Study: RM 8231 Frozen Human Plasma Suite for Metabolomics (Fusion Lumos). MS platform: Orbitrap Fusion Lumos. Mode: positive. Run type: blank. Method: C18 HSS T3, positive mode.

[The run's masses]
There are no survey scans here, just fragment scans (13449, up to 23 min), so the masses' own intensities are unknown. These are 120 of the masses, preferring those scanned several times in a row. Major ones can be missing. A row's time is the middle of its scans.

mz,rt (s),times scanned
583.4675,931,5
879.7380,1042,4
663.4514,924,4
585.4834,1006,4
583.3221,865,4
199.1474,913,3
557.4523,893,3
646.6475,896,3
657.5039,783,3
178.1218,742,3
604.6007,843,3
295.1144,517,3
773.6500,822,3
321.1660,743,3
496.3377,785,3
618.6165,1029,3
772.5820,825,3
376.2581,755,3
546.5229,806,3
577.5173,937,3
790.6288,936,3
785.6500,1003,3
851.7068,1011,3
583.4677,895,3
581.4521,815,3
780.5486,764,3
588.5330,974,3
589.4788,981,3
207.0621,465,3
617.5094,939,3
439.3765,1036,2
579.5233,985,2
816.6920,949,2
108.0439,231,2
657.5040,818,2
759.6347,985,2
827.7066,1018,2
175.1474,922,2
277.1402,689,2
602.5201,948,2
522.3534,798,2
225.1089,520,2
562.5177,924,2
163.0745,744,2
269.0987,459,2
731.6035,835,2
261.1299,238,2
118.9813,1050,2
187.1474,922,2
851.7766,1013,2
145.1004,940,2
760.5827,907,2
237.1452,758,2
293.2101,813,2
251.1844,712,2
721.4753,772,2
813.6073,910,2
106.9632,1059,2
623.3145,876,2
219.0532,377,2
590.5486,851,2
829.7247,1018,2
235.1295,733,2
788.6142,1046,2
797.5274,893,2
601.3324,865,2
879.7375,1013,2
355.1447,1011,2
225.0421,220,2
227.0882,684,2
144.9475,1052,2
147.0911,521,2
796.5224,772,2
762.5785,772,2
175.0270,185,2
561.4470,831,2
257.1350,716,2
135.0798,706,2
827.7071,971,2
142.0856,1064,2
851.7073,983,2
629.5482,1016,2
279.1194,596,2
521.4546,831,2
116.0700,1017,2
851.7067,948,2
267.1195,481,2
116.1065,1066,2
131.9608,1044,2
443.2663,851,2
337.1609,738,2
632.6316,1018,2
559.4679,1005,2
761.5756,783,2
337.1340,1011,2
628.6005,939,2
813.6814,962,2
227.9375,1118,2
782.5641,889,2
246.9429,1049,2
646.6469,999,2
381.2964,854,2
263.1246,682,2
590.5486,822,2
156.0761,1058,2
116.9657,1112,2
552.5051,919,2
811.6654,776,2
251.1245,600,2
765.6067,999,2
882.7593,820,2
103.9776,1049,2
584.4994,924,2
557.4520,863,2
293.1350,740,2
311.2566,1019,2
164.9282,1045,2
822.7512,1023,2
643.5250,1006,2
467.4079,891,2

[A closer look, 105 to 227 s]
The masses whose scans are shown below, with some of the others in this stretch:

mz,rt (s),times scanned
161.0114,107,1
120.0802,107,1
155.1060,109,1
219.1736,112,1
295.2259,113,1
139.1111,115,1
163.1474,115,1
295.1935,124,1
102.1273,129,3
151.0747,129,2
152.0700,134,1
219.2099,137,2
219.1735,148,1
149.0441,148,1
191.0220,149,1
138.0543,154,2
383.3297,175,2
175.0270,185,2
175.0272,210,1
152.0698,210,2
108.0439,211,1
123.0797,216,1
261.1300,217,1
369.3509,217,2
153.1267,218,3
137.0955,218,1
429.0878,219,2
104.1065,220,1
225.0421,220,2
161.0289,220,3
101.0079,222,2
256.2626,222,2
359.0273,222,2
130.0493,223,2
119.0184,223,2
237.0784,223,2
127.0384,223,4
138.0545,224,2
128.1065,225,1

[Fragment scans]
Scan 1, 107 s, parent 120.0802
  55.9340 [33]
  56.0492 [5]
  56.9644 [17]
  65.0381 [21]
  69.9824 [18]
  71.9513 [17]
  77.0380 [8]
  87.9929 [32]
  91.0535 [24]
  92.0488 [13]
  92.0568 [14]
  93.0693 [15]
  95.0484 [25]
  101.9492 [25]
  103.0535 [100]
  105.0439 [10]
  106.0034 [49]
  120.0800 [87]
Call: Composition C8H10N+; not identified further.

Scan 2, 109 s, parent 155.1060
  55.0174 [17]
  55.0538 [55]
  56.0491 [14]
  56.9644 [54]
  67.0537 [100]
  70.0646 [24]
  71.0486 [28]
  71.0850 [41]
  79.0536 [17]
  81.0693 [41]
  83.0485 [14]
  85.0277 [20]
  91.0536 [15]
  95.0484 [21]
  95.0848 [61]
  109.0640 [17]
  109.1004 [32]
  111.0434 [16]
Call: Precursor loses CH2O2 to 109.1004, C2H6O to 109.0640, C2H4O2 to 95.0848. Fragments with one fitting formula: 111.0434 C6H7O2+, 109.1004 C8H13+, 109.0640 C7H9O+, 95.0848 C7H11+, 95.0484 C6H7O+, 85.0277 C4H5O2+, 83.0485 C5H7O+, 81.0693 C6H9+, 79.0536 C6H7+, 71.0850 C5H11+, 71.0486 C4H7O+, 67.0537 C5H7+, 55.0538 C4H7+, 55.0174 C3H3O+. No formula scored well. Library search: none.

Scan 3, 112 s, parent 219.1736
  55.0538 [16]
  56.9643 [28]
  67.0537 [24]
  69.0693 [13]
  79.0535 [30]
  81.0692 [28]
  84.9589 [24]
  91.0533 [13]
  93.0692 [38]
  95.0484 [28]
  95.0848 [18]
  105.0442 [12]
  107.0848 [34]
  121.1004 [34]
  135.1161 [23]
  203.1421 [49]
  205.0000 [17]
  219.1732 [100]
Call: Composition C15H23O+; not identified further. Confidence 1.00.
Fragment ions:
  219.1732: precursor
  203.1421: C14H19O+ loss of CH4
  135.1161: C10H15+ loss of C5H8O
  121.1004: C9H13+ loss of C6H10O
  107.0848: C8H11+
  95.0848: C7H11+
  95.0484: C6H7O+
  93.0692: C7H9+
  91.0533: C7H7+
  81.0692: C6H9+
  79.0535: C6H7+
  69.0693: C5H9+
  67.0537: C5H7+
  55.0538: C4H7+
Candidates for C15H22O [M+H]+, with the chance of each:
  beta-Sinensal, C=CC(=C)CCC=C(C)CCC=C(C)C=O, p=14%
  something else, p=86%

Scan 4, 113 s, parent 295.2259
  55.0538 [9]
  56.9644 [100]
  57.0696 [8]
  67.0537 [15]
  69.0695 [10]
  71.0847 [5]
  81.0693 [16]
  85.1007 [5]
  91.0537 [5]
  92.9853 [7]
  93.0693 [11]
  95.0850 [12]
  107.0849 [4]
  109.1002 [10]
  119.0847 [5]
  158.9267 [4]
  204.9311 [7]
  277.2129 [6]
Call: Composition C18H31O3+; not identified further. Some main peaks are unassigned, so the spectrum may be mixed.

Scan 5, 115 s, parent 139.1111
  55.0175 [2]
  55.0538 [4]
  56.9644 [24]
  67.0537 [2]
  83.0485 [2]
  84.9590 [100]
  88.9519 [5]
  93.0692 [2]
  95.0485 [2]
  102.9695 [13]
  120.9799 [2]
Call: Tentative composition C9H15O+. This spectrum alone may not be enough to confirm it. Some main peaks are unassigned, so the spectrum may be mixed.

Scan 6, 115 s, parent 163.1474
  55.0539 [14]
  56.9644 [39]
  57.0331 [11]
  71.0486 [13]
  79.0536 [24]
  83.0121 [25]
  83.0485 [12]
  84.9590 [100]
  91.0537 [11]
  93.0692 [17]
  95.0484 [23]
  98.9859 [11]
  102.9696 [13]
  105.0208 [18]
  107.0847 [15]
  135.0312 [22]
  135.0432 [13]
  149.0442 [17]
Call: Tentative composition C12H19+. Some main peaks are unassigned, so the spectrum may be mixed.

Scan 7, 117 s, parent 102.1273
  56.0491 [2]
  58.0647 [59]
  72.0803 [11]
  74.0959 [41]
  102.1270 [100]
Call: Composition C6H16N+; not identified further. Confidence 1.00. Likely class: Organonitrogen compounds.
Fragment ions:
  102.1270: precursor
  74.0959: C4H12N+ loss of C2H4
  72.0803: C4H10N+ loss of C2H6
  58.0647: C3H8N+ loss of C3H8

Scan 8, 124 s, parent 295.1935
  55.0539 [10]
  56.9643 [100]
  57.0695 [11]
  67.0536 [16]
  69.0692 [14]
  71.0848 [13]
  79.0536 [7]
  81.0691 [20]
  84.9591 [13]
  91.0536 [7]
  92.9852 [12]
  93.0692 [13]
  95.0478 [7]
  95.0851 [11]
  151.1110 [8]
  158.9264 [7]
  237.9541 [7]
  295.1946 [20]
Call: Fragments with one fitting formula: 95.0851 C7H11+, 93.0692 C7H9+, 91.0536 C7H7+, 81.0691 C6H9+, 79.0536 C6H7+, 71.0848 C5H11+, 69.0692 C5H9+, 67.0536 C5H7+, 57.0695 C4H9+, 55.0539 C4H7+. No formula scored well. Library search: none.

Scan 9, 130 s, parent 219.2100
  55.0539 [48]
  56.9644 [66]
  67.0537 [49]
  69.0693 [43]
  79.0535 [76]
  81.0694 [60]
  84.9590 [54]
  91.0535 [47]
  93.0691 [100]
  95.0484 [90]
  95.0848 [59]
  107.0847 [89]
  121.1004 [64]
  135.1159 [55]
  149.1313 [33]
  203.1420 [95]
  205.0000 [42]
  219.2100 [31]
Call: Composition C16H27+; not identified further. Confidence 0.92.
Fragment ions:
  219.2100: precursor
  149.1313: C11H17+ loss of C5H10
  135.1159: C10H15+ loss of C6H12
  121.1004: C9H13+ loss of C7H14
  107.0847: C8H11+
  95.0848: C7H11+
  93.0691: C7H9+
  91.0535: C7H7+
  81.0694: C6H9+
  79.0535: C6H7+
  69.0693: C5H9+
  67.0537: C5H7+
  55.0539: C4H7+

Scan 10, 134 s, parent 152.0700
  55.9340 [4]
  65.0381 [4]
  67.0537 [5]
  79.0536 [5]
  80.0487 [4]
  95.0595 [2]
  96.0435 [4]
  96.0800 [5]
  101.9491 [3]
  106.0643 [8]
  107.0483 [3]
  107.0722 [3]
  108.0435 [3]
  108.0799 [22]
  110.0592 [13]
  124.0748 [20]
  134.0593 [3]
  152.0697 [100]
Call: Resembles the [M]+ spectrum of Trigonelline (C[n+]1cccc(C(=O)O)c1, m/z 138.0550); the precursor differs by +CH2. Ion formula C8H10NO2+. The formula is firmer than the structure.
Fragment ions:
  152.0697: precursor
  124.0748: C7H10NO+ loss of CO
  110.0592: C6H8NO+ loss of C2H2O
  108.0799: C7H10N+ loss of CO2
  108.0435: C6H6NO+ loss of C2H4O
  107.0722: C7H9N+•
  106.0643: C7H8N+ loss of CH2O2
  96.0800: C6H10N+ loss of C2O2
  96.0435: C5H6NO+ loss of C3H4O
  80.0487: C5H6N+ loss of C3H4O2
  79.0536: C6H7+ loss of C2H3NO2
  67.0537: C5H7+ loss of C3H3NO2
  65.0381: C5H5+ loss of C3H5NO2

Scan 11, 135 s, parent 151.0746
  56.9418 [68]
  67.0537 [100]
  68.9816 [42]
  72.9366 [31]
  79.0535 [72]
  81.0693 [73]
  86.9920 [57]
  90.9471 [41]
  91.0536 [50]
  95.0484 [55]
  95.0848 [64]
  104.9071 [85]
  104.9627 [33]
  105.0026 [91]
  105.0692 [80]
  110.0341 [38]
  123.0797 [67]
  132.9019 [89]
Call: Composition C9H11O2+; not identified further. Another ion of the same compound would help confirm this. Confidence 0.96.
Fragment ions:
  123.0797: C8H11O+ loss of CO
  105.0692: C8H9+ loss of CH2O2
  95.0848: C7H11+ loss of C2O2
  95.0484: C6H7O+ loss of C3H4O
  91.0536: C7H7+ loss of C2H4O2
  81.0693: C6H9+ loss of C3H2O2
  79.0535: C6H7+ loss of C3H4O2
  67.0537: C5H7+ loss of C4H4O2

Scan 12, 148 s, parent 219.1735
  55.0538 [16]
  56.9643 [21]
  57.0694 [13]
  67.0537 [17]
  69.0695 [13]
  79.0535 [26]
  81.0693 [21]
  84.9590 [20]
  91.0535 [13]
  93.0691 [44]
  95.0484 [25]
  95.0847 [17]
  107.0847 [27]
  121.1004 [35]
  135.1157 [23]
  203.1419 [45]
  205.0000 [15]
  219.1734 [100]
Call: Composition C15H23O+; not identified further. Confidence 1.00.
Fragment ions:
  219.1734: precursor
  203.1419: C14H19O+ loss of CH4
  135.1157: C10H15+ loss of C5H8O
  121.1004: C9H13+ loss of C6H10O
  107.0847: C8H11+
  95.0847: C7H11+
  95.0484: C6H7O+
  93.0691: C7H9+
  91.0535: C7H7+
  81.0693: C6H9+
  79.0535: C6H7+
  69.0695: C5H9+
  67.0537: C5H7+
  57.0694: C4H9+
  55.0538: C4H7+
Candidates for C15H24O2 [M+H-H2O]+, with the chance of each:
  3,5-Di-tert-butyl-4-hydroxybenzyl alcohol, CC(C)(C)c1cc(CO)cc(C(C)(C)C)c1O, p=28%
  something else, p=72%

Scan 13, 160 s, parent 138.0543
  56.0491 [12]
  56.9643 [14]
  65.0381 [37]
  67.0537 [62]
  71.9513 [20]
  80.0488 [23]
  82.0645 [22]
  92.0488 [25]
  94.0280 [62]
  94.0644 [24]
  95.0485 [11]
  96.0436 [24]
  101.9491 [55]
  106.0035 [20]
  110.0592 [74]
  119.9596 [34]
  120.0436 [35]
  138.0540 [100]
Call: Composition C7H8NO2+; not identified further. Confidence 1.00.
Fragment ions:
  138.0540: precursor
  120.0436: C7H6NO+ loss of H2O
  110.0592: C6H8NO+ loss of CO
  96.0436: C5H6NO+ loss of C2H2O
  95.0485: C6H7O+ loss of HNCO
  94.0644: C6H8N+ loss of CO2
  94.0280: C5H4NO+ loss of C2H4O
  92.0488: C6H6N+ loss of CH2O2
  82.0645: C5H8N+ loss of C2O2
  80.0488: C5H6N+ loss of C2H2O2
  67.0537: C5H7+ loss of C2HNO2
  65.0381: C5H5+ loss of C2H3NO2
  56.0491: C3H6N+ loss of C4H2O2

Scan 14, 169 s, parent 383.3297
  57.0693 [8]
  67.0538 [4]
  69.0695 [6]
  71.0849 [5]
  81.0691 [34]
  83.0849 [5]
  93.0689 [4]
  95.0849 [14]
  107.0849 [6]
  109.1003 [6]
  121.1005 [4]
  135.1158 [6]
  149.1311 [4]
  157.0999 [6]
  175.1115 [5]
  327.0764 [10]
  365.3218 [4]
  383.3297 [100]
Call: Composition C27H43O+; not identified further. Confidence 1.00. Likely class: Steroids and steroid derivatives.
Fragment ions:
  383.3297: precursor
  157.0999: C12H13+
  149.1311: C11H17+
  135.1158: C10H15+
  121.1005: C9H13+
  109.1003: C8H13+
  107.0849: C8H11+
  95.0849: C7H11+
  93.0689: C7H9+
  83.0849: C6H11+
  81.0691: C6H9+
  71.0849: C5H11+
  69.0695: C5H9+
  67.0538: C5H7+
  57.0693: C4H9+

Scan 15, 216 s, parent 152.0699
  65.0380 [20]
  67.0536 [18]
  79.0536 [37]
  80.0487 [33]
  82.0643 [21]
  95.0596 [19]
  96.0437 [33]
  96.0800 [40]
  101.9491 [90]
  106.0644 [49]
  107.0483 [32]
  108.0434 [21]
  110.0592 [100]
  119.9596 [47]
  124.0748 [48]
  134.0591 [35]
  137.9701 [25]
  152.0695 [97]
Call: Composition C8H10NO2+; not identified further. Confidence 1.00.
Fragment ions:
  152.0695: precursor
  134.0591: C8H8NO+ loss of H2O
  124.0748: C7H10NO+ loss of CO
  110.0592: C6H8NO+ loss of C2H2O
  108.0434: C6H6NO+ loss of C2H4O
  107.0483: C7H7O+ loss of CH3NO
  106.0644: C7H8N+ loss of CH2O2
  96.0800: C6H10N+ loss of C2O2
  96.0437: C5H6NO+ loss of C3H4O
  82.0643: C5H8N+ loss of C3H2O2
  80.0487: C5H6N+ loss of C3H4O2
  79.0536: C6H7+ loss of C2H3NO2
  67.0536: C5H7+ loss of C3H3NO2
  65.0380: C5H5+ loss of C3H5NO2
Candidates for C8H11NO3 [M+H-H2O]+, with the chance of each:
  1-(2-hydroxyethyl)-5-(hydroxymethyl)pyrrole-2-carbaldehyde, O=Cc1ccc(CO)n1CCO, p=15%
  something else, p=85%

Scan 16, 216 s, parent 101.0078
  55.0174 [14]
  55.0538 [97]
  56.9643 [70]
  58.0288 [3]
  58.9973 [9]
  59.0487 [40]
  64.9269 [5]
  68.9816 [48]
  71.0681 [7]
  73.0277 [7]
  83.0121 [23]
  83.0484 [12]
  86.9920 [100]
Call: Precursor loses CH4O to 68.9816. No formula scored well. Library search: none.

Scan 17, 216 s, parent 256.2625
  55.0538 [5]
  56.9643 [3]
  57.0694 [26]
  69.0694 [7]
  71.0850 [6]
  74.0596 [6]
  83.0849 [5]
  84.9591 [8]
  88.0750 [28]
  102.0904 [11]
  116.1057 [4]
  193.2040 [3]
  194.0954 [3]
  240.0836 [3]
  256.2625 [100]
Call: [M+H]+ of C16H33NO; probably Palmitamide, CCCCCCCCCCCCCCCC(N)=O or a near isomer. Confidence 0.78. Likely class: Fatty Acyls.
Fragment ions:
  256.2625: precursor
  116.1057: C6H14NO+
  102.0904: C5H12NO+
  88.0750: C4H10NO+
  83.0849: C6H11+
  74.0596: C3H8NO+
  71.0850: C5H11+
  69.0694: C5H9+
  57.0694: C4H9+
  55.0538: C4H7+
Candidates for C16H33NO [M+H]+, with the chance of each:
  Palmitamide, CCCCCCCCCCCCCCCC(N)=O, p=45%
  something else, p=55%

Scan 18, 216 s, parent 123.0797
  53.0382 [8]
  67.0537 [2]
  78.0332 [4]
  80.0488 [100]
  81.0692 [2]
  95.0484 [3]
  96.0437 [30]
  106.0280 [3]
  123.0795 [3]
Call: Tentative composition C8H11O+. This scan alone may not settle the call. Some main peaks are unassigned, so the spectrum may be mixed.

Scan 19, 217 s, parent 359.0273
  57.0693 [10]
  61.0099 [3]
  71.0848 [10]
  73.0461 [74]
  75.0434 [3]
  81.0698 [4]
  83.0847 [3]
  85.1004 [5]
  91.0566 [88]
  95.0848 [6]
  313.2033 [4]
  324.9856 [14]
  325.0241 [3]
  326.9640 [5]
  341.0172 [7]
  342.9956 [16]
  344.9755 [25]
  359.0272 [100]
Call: Fragments with one fitting formula: 95.0848 C7H11+, 85.1004 C6H13+, 71.0848 C5H11+, 57.0693 C4H9+. No formula scored well. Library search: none.

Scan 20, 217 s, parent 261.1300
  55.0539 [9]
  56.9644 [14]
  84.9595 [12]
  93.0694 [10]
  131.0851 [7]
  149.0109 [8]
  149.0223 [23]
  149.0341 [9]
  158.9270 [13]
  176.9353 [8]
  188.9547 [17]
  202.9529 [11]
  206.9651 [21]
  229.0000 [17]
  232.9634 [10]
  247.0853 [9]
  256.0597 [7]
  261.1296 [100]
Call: Fragments with one fitting formula: 131.0851 C10H11+, 93.0694 C7H9+, 55.0539 C4H7+. No formula scored well. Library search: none.

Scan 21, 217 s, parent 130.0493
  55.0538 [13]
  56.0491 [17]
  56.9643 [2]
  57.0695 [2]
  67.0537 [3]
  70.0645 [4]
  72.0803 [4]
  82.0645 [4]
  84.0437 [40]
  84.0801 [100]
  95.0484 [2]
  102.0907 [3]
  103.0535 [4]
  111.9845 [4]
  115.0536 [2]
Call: Ion C5H8NO3+, likely [M+H]+ of C5H7NO3; structure open. Some main peaks are unassigned, so the spectrum may be mixed.

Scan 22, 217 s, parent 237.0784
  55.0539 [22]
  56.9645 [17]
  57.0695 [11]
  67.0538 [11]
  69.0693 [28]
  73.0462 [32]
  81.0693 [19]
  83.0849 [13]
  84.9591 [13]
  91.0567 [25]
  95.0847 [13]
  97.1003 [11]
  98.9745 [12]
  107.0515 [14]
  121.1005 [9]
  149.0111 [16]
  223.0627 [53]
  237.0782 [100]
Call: Likely siloxane background ion. Confidence 0.95.

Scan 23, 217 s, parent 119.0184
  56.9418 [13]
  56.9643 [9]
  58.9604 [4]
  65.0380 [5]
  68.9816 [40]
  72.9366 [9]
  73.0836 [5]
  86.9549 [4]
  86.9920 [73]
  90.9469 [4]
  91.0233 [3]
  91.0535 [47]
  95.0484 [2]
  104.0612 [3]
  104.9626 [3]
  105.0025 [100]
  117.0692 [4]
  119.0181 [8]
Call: Likely magnesium adduct ion: MgC2H7O4+. Confidence 0.87.

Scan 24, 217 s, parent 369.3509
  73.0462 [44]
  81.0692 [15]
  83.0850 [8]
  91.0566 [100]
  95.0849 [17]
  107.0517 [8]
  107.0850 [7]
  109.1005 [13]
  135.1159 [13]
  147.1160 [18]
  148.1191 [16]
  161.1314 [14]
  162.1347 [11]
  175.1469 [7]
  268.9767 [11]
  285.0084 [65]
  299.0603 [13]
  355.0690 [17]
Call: Composition C27H45+; not identified further. This scan alone may not settle the call. Some main peaks are unassigned, so the spectrum may be mixed.

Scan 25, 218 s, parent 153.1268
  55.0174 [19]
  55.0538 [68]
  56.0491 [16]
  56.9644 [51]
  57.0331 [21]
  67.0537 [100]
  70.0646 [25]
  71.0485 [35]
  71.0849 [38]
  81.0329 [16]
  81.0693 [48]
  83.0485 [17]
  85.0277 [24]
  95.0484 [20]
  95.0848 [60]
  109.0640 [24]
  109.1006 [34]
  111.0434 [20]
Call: Fragments with one fitting formula: 109.1006 C8H13+, 109.0640 C7H9O+, 95.0848 C7H11+, 95.0484 C6H7O+, 83.0485 C5H7O+, 81.0693 C6H9+, 81.0329 C5H5O+, 71.0849 C5H11+, 71.0485 C4H7O+, 67.0537 C5H7+, 57.0331 C3H5O+, 55.0538 C4H7+, 55.0174 C3H3O+. No formula scored well. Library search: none.

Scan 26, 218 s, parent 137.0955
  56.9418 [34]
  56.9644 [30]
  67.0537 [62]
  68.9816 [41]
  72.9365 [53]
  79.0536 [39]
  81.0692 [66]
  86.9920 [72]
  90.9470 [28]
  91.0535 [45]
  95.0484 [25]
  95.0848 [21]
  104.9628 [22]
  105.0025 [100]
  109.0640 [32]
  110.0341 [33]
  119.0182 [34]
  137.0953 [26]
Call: Tentative composition C9H13O+.

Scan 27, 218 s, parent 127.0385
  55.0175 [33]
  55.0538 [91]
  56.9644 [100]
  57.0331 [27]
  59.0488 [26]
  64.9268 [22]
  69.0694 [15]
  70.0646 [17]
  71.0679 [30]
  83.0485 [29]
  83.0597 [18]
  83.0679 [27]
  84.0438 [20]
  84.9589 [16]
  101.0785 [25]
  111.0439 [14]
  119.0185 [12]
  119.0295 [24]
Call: Precursor loses CO2 to 83.0485. Fragments with one fitting formula: 83.0485 C5H7O+, 57.0331 C3H5O+, 55.0538 C4H7+, 55.0175 C3H3O+. No formula scored well. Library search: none.

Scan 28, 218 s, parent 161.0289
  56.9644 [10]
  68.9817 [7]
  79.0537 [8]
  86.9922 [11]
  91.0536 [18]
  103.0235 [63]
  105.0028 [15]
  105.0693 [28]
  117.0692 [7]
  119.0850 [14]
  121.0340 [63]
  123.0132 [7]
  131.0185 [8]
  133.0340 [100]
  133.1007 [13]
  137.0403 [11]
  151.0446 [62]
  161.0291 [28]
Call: Precursor loses CO to 133.0340. No formula scored well. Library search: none.

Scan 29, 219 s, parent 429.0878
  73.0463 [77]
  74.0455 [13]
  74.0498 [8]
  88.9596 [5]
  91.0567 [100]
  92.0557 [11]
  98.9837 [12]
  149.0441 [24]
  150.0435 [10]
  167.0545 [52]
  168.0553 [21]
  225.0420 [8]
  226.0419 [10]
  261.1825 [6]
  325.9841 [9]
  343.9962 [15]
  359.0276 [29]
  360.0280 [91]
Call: Likely siloxane background ion. This scan alone may not settle the call. Confidence 0.93.

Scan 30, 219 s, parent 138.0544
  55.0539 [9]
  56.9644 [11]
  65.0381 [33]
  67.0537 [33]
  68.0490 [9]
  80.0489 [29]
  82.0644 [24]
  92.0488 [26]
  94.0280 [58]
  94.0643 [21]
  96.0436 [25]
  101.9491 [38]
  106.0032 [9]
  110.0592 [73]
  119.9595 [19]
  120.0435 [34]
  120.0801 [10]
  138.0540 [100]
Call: [M+H-H2O]+ of C7H9NO3; a weak lead is 1-(2-hydroxyethyl)pyrrole-2-carboxylic acid, O=C(O)c1cccn1CCO or something close to it. Confidence 0.51.
Fragment ions:
  138.0540: precursor
  120.0435: C7H6NO+ loss of H2O
  110.0592: C6H8NO+ loss of CO
  96.0436: C5H6NO+ loss of C2H2O
  94.0643: C6H8N+ loss of CO2
  94.0280: C5H4NO+ loss of C2H4O
  92.0488: C6H6N+ loss of CH2O2
  82.0644: C5H8N+ loss of C2O2
  80.0489: C5H6N+ loss of C2H2O2
  68.0490: C4H6N+ loss of C3H2O2
  67.0537: C5H7+ loss of C2HNO2
  65.0381: C5H5+ loss of C2H3NO2
  55.0539: C4H7+ loss of C3HNO2
Candidates, with the chance of each:
  1-(2-hydroxyethyl)pyrrole-2-carboxylic acid, O=C(O)c1cccn1CCO as [M+H-H2O]+, p=27%
  4,5-dihydro-1H-pyrano[3,4-b]pyrrol-7-one, O=C1OCCc2cc[nH]c21 as [M+H]+, p=3%
  something else, p=70%

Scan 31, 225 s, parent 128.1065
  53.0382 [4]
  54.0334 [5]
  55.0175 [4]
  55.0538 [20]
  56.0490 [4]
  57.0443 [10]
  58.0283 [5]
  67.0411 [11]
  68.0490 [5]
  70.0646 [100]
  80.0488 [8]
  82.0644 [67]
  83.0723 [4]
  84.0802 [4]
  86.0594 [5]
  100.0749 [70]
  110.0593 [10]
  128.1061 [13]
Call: Composition C7H14NO+; not identified further. Confidence 0.92.
Fragment ions:
  128.1061: precursor
  100.0749: C5H10NO+ loss of C2H4
  86.0594: C4H8NO+ loss of C3H6
  82.0644: C5H8N+ loss of C2H6O
  80.0488: C5H6N+
  70.0646: C4H8N+ loss of C3H6O
  68.0490: C4H6N+ loss of C3H8O
  58.0283: C2H4NO+ loss of C5H10
  55.0538: C4H7+ loss of C3H7NO
  55.0175: C3H3O+ loss of C4H11N
  54.0334: C3H4N+ loss of C4H10O
  53.0382: C4H5+ loss of C3H9NO

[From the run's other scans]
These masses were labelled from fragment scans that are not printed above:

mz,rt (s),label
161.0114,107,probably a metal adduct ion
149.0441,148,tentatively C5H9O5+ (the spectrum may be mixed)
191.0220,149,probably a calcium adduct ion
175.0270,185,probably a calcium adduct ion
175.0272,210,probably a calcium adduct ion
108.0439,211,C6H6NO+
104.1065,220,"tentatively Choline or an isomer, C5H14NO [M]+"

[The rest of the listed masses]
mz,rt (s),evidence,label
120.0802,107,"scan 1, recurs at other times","probably C8H10N+ (perhaps background, or a peak's tail)"
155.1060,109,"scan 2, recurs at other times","not assigned (perhaps background, or a peak's tail)"
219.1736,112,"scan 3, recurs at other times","C15H23O+ (perhaps background, or a peak's tail)"
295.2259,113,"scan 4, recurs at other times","probably C18H31O3+ (the spectrum may be mixed) (perhaps background, or a peak's tail)"
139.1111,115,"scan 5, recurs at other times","tentatively C9H15O+ (the spectrum may be mixed) (perhaps background, or a peak's tail)"
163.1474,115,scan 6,tentatively C12H19+ (the spectrum may be mixed)
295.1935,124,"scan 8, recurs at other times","not assigned (perhaps background, or a peak's tail)"
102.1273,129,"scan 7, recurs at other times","C6H16N+ (perhaps background, or a peak's tail)"
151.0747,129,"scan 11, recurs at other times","probably C9H11O2+ (perhaps background, or a peak's tail)"
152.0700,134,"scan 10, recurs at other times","C8H10NO2+ (perhaps background, or a peak's tail)"
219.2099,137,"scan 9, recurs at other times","C16H27+ (perhaps background, or a peak's tail)"
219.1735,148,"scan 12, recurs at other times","C15H23O+ (perhaps background, or a peak's tail)"
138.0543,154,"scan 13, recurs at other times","C7H8NO2+ (perhaps background, or a peak's tail)"
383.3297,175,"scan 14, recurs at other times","C27H43O+ (perhaps background, or a peak's tail)"
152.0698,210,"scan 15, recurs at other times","C8H10NO2+ (perhaps background, or a peak's tail)"
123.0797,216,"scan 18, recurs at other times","tentatively C8H11O+ (the spectrum may be mixed) (perhaps background, or a peak's tail)"
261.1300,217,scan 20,not assigned
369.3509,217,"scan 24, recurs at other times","probably C27H45+ (the spectrum may be mixed) (perhaps background, or a peak's tail)"
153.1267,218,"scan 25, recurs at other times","not assigned (perhaps background, or a peak's tail)"
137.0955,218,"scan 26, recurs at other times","tentatively C9H13O+ (perhaps background, or a peak's tail)"
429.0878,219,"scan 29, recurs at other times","probably a siloxane background ion (perhaps background, or a peak's tail)"
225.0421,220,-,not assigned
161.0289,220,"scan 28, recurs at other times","not assigned (perhaps background, or a peak's tail)"
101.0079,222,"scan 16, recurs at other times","not assigned (perhaps background, or a peak's tail)"
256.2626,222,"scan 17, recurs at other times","likely Palmitamide or an isomer, C16H33NO [M+H]+, usually a lab contaminant (perhaps background, or a peak's tail)"
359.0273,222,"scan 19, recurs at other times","not assigned (perhaps background, or a peak's tail)"
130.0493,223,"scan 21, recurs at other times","probably C5H7NO3 [M+H]+ (the spectrum may be mixed) (perhaps background, or a peak's tail)"
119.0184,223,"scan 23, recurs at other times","probably a magnesium adduct ion (perhaps background, or a peak's tail)"
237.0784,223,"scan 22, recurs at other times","probably a siloxane background ion (perhaps background, or a peak's tail)"
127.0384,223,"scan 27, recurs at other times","not assigned (perhaps background, or a peak's tail)"
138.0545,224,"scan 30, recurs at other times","tentatively 1-(2-hydroxyethyl)pyrrole-2-carboxylic acid or an isomer, C7H9NO3 [M+H-H2O]+ (perhaps background, or a peak's tail)"
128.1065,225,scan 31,C7H14NO+